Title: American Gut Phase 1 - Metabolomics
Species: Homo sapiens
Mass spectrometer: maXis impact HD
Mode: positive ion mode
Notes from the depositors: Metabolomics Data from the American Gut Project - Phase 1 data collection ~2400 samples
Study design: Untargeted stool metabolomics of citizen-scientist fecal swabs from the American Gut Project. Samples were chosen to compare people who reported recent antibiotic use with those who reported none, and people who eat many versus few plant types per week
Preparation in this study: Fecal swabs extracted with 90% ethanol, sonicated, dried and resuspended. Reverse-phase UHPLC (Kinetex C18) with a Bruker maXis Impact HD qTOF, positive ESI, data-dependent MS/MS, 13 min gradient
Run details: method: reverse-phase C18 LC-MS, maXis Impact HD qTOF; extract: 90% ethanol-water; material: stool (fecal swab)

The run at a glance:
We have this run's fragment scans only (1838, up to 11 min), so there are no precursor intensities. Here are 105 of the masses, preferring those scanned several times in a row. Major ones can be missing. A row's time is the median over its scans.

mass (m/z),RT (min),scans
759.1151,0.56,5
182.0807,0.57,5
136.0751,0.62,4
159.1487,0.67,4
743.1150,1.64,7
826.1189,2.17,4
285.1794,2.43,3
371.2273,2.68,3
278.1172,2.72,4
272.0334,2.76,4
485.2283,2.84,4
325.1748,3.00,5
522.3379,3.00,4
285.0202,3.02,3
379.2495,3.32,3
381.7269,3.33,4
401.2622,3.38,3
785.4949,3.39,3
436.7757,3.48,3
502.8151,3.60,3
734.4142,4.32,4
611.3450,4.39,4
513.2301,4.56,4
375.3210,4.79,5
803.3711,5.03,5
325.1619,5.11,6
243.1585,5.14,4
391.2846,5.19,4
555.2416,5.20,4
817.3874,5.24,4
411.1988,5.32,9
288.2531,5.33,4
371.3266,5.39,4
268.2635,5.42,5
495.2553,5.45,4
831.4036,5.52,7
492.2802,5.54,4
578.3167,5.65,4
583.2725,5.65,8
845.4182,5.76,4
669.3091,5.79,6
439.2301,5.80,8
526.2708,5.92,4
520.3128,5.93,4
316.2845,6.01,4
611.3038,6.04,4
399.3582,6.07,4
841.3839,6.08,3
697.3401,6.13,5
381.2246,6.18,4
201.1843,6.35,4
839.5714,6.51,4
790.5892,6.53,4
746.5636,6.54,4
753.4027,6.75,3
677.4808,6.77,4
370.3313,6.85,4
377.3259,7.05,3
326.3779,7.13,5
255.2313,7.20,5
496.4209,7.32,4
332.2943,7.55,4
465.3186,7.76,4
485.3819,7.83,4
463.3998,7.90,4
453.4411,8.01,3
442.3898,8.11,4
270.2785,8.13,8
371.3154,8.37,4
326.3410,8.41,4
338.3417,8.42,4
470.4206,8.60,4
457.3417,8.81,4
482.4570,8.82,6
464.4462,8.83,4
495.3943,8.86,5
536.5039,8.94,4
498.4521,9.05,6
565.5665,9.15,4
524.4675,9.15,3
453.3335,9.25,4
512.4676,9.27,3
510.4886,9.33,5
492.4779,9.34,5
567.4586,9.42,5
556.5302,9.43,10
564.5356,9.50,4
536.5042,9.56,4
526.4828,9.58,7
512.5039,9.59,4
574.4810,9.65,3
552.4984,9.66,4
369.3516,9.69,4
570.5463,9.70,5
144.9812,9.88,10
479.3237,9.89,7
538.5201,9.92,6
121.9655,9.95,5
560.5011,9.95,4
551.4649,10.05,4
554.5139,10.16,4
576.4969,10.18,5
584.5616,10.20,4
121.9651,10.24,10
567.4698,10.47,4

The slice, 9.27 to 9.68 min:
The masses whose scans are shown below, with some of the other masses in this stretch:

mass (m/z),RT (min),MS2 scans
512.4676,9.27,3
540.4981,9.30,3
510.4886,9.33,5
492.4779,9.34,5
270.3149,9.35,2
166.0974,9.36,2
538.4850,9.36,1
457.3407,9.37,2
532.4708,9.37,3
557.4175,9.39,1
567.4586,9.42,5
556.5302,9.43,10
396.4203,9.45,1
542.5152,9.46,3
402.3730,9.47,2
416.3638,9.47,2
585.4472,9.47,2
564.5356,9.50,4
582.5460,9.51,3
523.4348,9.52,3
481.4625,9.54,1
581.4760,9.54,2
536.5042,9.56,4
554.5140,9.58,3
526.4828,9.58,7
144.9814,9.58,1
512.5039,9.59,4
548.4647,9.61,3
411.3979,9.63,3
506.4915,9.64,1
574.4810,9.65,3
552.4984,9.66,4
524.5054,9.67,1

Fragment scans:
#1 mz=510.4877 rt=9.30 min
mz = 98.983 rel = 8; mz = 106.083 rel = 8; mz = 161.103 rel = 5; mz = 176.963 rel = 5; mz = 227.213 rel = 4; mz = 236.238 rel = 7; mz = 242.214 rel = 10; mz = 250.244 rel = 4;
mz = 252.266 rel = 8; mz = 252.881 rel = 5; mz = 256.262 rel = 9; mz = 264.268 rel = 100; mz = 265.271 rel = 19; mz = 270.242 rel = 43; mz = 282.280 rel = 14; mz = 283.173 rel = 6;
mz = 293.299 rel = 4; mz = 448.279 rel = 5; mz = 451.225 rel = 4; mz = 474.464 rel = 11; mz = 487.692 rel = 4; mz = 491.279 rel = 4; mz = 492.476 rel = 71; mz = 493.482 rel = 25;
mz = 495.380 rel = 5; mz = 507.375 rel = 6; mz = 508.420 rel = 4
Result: ceramide; Cer 18:1;O2/14:0; C32H63NO3; [M+H]+.
Fragment ions: 252.266 C17H34N+; 256.262 C16H34NO+; 264.268 C18H34N+; 270.242 C16H32NO2+; 474.464 C32H60NO+; 492.476 C32H62NO2+

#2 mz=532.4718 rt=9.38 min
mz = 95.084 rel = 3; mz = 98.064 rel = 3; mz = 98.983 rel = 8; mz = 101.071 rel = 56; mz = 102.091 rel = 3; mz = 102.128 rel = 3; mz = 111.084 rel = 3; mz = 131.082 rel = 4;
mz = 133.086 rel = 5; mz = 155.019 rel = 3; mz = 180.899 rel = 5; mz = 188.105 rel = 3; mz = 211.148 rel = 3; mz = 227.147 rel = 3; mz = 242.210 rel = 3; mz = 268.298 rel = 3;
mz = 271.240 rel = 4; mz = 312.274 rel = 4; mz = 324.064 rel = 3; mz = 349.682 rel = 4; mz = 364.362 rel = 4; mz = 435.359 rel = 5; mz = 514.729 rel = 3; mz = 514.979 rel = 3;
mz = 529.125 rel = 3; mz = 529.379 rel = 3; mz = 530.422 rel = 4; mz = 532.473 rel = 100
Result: Comes out with scan 1, and the two masses fit one molecule, C32H63NO3, as [M+H]+ there and [M+Na]+ here. Going by this scan only: Best ion formula, uncertain: C34H62NO3+. A better scan would help confirm this.

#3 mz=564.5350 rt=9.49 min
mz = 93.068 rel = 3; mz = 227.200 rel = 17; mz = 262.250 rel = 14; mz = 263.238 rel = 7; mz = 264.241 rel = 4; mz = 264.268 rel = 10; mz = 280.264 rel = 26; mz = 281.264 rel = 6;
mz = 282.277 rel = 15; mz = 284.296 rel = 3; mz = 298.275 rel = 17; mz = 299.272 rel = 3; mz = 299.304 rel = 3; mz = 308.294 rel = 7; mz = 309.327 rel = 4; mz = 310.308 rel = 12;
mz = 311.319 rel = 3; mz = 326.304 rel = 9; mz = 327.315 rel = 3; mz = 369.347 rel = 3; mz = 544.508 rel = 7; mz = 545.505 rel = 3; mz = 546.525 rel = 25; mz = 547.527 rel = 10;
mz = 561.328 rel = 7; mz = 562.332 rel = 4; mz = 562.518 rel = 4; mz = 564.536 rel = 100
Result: Level 3: Cer 36:2;O2 | C36H69NO3 | [M+H]+. Sum composition; the individual chains are not resolved.
Fragment ions: 93.068 C7H9+; 227.200 C14H27O2+; 262.250 C18H32N+; 264.268 C18H34N+; 282.277 C18H36NO+; 299.272 C22H35+; 308.294 C20H38NO+; 310.308 C20H40NO+; 326.304 C20H40NO2+; 564.536 C36H70NO3+ precursor

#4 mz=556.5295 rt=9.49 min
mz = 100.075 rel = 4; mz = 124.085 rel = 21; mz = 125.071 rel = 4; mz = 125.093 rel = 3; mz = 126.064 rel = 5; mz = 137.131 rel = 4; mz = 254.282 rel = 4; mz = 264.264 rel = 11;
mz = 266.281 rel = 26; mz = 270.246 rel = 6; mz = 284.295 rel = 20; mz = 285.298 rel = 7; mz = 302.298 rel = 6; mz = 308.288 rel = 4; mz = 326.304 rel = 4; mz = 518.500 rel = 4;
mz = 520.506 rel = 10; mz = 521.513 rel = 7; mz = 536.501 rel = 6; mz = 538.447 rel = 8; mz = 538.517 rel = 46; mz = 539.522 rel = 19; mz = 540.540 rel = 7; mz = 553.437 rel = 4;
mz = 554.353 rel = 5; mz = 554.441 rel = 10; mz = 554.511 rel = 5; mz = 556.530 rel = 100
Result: A weak lead: Cer 34:0;O3, C34H69NO4, [M+H]+.

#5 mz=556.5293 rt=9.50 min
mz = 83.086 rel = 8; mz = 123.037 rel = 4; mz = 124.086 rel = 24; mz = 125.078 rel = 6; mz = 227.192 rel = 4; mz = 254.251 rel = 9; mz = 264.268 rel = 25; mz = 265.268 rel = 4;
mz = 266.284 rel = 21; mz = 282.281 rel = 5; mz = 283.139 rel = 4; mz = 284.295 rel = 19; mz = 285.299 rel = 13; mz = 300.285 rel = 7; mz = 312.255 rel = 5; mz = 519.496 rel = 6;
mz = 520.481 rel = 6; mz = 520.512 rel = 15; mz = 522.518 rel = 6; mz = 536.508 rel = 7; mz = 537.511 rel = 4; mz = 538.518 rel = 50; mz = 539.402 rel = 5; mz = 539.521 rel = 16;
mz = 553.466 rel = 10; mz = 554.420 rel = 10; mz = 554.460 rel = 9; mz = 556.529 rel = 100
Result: A weak lead: Cer 34:0;O3, C34H69NO4, [M+H]+. (p = 0.58).
Fragment ions: 83.086 C6H11+; 264.268 C18H34N+; 266.284 C18H36N+; 284.295 C18H38NO+; 538.518 C34H68NO3+; 556.529 C34H70NO4+ precursor

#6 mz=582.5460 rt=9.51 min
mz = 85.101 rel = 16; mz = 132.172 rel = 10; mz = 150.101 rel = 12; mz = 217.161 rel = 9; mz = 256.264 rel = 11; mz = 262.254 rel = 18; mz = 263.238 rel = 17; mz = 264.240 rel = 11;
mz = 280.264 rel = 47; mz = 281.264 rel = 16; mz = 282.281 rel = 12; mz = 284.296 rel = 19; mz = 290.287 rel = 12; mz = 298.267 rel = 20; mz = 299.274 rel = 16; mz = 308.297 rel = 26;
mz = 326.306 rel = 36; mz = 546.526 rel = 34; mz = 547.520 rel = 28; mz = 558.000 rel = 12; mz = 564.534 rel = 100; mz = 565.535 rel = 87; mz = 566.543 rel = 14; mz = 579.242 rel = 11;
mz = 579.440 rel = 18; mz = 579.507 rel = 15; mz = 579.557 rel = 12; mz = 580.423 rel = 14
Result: Probably Cer 36:1;O3, C36H71NO4, as [M+H]+.

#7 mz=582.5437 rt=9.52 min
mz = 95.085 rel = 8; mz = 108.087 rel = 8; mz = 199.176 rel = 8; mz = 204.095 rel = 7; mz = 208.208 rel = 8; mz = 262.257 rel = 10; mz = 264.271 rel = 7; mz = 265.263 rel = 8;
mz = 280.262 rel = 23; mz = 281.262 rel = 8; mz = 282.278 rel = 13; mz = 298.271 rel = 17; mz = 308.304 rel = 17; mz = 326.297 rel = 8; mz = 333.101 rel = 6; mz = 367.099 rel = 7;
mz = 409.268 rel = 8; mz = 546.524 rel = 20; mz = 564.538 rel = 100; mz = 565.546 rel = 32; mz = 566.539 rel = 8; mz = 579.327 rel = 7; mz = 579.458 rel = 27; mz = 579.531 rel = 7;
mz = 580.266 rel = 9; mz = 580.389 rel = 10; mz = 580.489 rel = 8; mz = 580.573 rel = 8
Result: Ion formula C36H72NO4+; adduct and structure open.

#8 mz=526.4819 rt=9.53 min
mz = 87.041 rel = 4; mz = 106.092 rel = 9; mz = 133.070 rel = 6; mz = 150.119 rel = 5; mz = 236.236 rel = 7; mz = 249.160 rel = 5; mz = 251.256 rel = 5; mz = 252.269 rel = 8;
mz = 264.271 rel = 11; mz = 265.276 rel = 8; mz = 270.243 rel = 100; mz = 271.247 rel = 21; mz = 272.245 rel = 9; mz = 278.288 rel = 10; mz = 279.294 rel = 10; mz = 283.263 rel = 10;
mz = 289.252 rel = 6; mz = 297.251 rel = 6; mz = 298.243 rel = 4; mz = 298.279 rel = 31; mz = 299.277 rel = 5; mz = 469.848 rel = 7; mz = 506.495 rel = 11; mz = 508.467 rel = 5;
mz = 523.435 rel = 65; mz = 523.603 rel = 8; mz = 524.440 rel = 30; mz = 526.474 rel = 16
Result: Ion formula C32H64NO4+; adduct and structure open. Much of the strong signal is not assigned to this ion.

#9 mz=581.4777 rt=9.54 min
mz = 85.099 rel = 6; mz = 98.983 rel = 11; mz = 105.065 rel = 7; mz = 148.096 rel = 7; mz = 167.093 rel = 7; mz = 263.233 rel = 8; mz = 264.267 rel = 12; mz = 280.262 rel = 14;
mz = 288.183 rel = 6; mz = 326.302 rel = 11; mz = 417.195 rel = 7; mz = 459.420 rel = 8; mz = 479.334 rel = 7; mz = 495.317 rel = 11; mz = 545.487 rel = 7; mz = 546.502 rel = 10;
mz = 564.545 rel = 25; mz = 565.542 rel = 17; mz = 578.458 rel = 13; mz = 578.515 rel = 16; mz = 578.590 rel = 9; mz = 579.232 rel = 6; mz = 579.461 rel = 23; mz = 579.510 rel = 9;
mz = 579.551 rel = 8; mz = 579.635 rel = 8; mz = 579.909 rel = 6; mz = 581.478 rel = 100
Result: By mass alone: 148.096 C6H14NO3+, 105.065 C3H9N2O2+. Formula: undetermined. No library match.

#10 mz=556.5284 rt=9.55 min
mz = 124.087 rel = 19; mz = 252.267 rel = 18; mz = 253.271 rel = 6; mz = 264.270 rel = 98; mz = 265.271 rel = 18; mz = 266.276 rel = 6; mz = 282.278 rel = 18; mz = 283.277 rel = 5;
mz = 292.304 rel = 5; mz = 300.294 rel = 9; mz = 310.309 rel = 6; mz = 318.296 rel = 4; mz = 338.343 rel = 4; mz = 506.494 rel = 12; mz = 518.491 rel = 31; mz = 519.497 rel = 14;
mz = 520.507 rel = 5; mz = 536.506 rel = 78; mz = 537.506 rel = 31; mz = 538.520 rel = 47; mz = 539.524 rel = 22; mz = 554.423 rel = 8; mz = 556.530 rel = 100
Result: Ion formula C34H70NO4+; adduct and structure open. A better scan would help confirm this.

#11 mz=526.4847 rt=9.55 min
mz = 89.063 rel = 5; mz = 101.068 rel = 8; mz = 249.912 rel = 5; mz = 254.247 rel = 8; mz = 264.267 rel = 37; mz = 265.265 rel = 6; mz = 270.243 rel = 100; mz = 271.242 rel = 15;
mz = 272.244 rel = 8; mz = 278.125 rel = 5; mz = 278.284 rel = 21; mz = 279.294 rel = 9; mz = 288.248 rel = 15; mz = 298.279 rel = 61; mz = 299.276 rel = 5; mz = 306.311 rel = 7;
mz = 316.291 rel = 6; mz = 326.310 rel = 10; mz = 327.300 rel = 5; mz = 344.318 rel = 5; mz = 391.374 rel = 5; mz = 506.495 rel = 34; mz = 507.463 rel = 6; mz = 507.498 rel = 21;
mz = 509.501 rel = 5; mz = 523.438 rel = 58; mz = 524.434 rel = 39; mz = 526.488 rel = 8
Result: Ion formula C32H64NO4+; adduct and structure open. A better scan would help confirm this. Much of the strong signal is not assigned to this ion.

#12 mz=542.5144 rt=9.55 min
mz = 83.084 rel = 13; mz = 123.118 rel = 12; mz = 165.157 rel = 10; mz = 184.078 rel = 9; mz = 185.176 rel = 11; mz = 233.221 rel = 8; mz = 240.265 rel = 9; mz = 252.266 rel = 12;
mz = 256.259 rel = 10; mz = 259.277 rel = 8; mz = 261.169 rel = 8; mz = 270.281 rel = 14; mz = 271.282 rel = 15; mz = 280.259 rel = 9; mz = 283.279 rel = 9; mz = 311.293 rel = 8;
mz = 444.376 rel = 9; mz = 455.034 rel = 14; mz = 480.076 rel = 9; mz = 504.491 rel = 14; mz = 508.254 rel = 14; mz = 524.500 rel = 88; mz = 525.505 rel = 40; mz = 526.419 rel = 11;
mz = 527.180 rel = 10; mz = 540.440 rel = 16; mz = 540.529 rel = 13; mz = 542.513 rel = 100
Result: Best ion formula, uncertain: C33H68NO4+.

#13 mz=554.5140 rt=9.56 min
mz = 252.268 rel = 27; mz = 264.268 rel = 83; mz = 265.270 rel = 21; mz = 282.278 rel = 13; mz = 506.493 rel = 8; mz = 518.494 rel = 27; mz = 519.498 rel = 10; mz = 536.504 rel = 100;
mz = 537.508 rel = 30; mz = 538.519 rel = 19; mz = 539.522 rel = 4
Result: A weak lead: Cer 34:1;O3, C34H67NO4, [M+H]+.

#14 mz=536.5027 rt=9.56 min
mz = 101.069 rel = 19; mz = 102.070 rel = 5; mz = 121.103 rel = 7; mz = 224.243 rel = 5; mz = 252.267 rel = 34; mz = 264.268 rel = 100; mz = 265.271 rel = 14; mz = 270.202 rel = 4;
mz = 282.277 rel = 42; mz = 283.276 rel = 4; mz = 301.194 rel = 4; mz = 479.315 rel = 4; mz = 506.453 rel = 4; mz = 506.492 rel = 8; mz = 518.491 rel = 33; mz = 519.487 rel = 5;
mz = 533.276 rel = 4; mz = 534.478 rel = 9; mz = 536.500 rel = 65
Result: Appears at about the same time as scan 13, and together they fit one molecule, C34H67NO4, as [M+H]+ there and [M+H-H2O]+ here. From this scan alone: ceramide; Cer 18:1;O2/16:1; C34H65NO3; [M+H]+.
Fragment ions: 252.267 C17H34N+; 264.268 C18H34N+; 282.277 C18H36NO+; 506.453 C32H60NO3+; 506.492 C33H64NO2+; 518.491 C34H64NO2+; 536.500 C34H66NO3+ precursor

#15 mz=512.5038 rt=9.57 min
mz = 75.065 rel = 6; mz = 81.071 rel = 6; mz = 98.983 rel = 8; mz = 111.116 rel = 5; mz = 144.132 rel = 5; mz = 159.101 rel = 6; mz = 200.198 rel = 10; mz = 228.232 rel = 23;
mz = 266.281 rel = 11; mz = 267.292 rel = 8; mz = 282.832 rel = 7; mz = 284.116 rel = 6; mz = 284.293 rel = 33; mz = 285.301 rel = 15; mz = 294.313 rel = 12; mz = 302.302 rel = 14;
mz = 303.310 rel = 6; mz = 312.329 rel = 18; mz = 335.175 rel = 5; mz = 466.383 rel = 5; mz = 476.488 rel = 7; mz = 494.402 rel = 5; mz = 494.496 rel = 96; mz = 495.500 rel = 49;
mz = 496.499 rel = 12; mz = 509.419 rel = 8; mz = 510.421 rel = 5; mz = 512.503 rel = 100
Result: A weak lead: Cer 32:0;O2, C32H65NO3, [M+H]+. (p = 0.59).
Fragment ions: 111.116 C8H15+; 159.101 C8H15O3+; 228.232 C14H30NO+; 266.281 C18H36N+; 284.293 C18H38NO+; 294.313 C20H40N+; 302.302 C18H40NO2+; 512.503 C32H66NO3+ precursor

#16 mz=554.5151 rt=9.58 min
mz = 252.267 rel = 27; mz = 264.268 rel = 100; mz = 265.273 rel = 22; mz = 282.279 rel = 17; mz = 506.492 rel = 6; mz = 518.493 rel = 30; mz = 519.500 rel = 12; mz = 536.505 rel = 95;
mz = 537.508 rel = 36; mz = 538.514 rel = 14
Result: A weak lead: Cer 34:1;O3, C34H67NO4, [M+H]+. (p = 0.51).
Fragment ions: 252.267 C17H34N+; 264.268 C18H34N+; 282.279 C18H36NO+; 506.492 C33H64NO2+; 518.493 C34H64NO2+

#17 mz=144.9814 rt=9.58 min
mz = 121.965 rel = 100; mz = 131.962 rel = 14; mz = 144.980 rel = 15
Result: Likely inorganic or metal-containing ion. (p = 0.80)

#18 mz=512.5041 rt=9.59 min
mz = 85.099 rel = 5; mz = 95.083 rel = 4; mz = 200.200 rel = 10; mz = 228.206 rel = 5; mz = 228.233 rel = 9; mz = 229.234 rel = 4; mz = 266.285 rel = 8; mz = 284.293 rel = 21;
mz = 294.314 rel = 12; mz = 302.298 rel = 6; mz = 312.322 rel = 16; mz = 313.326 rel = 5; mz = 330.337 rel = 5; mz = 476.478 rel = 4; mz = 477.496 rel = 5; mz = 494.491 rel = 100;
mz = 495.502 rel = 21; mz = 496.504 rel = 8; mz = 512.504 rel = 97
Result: A weak lead: Cer 32:0;O2, C32H65NO3, [M+H]+. (p = 0.60).
Fragment ions: 200.200 C12H26NO+; 284.293 C18H38NO+; 294.314 C20H40N+; 312.322 C20H42NO+; 476.478 C32H62NO+; 494.491 C32H64NO2+; 512.504 C32H66NO3+ precursor

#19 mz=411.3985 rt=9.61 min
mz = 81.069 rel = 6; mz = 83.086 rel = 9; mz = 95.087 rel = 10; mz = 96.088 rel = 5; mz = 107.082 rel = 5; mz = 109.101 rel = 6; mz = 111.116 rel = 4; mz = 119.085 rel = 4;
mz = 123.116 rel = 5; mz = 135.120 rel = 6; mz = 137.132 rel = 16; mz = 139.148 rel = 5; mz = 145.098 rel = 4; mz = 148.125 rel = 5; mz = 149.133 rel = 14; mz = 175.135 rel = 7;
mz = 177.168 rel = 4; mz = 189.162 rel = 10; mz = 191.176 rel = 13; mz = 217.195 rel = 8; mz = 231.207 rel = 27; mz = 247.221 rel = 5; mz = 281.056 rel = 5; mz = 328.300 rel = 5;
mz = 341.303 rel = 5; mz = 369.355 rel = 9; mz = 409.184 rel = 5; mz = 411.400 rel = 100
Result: By mass alone: 137.132 C10H17+, 123.116 C9H15+, 119.085 C9H11+, 111.116 C8H15+, 109.101 C8H13+, 81.069 C6H9+. Formula: undetermined. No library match.

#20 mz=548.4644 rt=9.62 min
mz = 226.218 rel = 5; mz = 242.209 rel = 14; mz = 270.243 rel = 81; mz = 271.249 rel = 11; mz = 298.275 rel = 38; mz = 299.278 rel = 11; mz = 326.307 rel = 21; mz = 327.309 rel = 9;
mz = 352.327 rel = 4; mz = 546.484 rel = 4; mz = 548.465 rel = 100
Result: Ion formula C32H63NNaO4+; adduct and structure open. This ion alone may not settle the call.

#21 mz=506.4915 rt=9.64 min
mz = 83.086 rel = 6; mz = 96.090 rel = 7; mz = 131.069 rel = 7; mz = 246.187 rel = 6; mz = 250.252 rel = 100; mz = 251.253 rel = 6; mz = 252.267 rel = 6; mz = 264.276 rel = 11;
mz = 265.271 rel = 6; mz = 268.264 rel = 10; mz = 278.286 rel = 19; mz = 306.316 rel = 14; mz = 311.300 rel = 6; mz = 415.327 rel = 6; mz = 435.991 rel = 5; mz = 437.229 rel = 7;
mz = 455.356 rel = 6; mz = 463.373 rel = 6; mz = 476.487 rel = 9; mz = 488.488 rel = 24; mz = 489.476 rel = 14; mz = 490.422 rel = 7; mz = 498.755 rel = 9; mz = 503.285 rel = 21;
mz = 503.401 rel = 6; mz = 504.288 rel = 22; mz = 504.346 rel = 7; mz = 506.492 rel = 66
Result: Likely formula C33H65NO3 ([M+H-H2O]+, ion C33H64NO2+).

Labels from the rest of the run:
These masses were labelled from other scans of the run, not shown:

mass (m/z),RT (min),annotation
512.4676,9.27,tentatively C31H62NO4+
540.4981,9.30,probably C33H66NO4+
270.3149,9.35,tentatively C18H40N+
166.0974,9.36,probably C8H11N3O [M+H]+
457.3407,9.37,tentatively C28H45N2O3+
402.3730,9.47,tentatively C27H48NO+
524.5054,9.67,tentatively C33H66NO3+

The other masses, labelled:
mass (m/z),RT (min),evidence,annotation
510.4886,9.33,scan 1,"Cer 18:1;O2/14:0, C32H63NO3 [M+H]+"
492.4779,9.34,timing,probably [M+H-H2O]+ of the molecule that gives 510.4886 (Cer 18:1;O2/14:0)
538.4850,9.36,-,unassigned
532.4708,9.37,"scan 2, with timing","tentatively C34H62NO3+, though it may just be [M+Na]+ of the molecule that gives 510.4886 (Cer 18:1;O2/14:0)"
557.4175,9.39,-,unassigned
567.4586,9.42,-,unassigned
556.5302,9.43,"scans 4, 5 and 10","tentatively Cer 34:0;O3, C34H69NO4 [M+H]+"
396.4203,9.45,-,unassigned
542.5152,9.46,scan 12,tentatively C33H68NO4+
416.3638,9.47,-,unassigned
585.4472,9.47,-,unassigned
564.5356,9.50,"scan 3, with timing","Cer 36:2;O2, C36H69NO3 [M+H]+, though it may just be [M+H-H2O]+ of the molecule that gives 582.5460 (likely Cer 36:1;O3)"
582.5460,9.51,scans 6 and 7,"likely Cer 36:1;O3, C36H71NO4 [M+H]+"
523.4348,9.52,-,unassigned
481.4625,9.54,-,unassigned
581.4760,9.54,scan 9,unassigned
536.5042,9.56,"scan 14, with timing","Cer 18:1;O2/16:1, C34H65NO3 [M+H]+, though it may just be [M+H-H2O]+ of the molecule that gives 554.5140 (tentatively Cer 34:1;O3)"
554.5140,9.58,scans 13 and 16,"tentatively Cer 34:1;O3, C34H67NO4 [M+H]+"
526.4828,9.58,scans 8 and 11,probably C32H64NO4+ (the spectrum may be mixed)
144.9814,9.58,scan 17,probably an inorganic or metal-containing ion
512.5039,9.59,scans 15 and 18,"tentatively Cer 32:0;O2, C32H65NO3 [M+H]+"
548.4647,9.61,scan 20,probably C32H63NNaO4+
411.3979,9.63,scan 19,unassigned
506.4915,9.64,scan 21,probably C33H65NO3 [M+H-H2O]+
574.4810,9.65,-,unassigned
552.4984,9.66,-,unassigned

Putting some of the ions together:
- At 9.33 min, 2 masses probably come from one molecule, Cer 18:1;O2/14:0 (C32H63NO3): 510.4886 [M+H]+ and 492.4779 [M+H-H2O]+.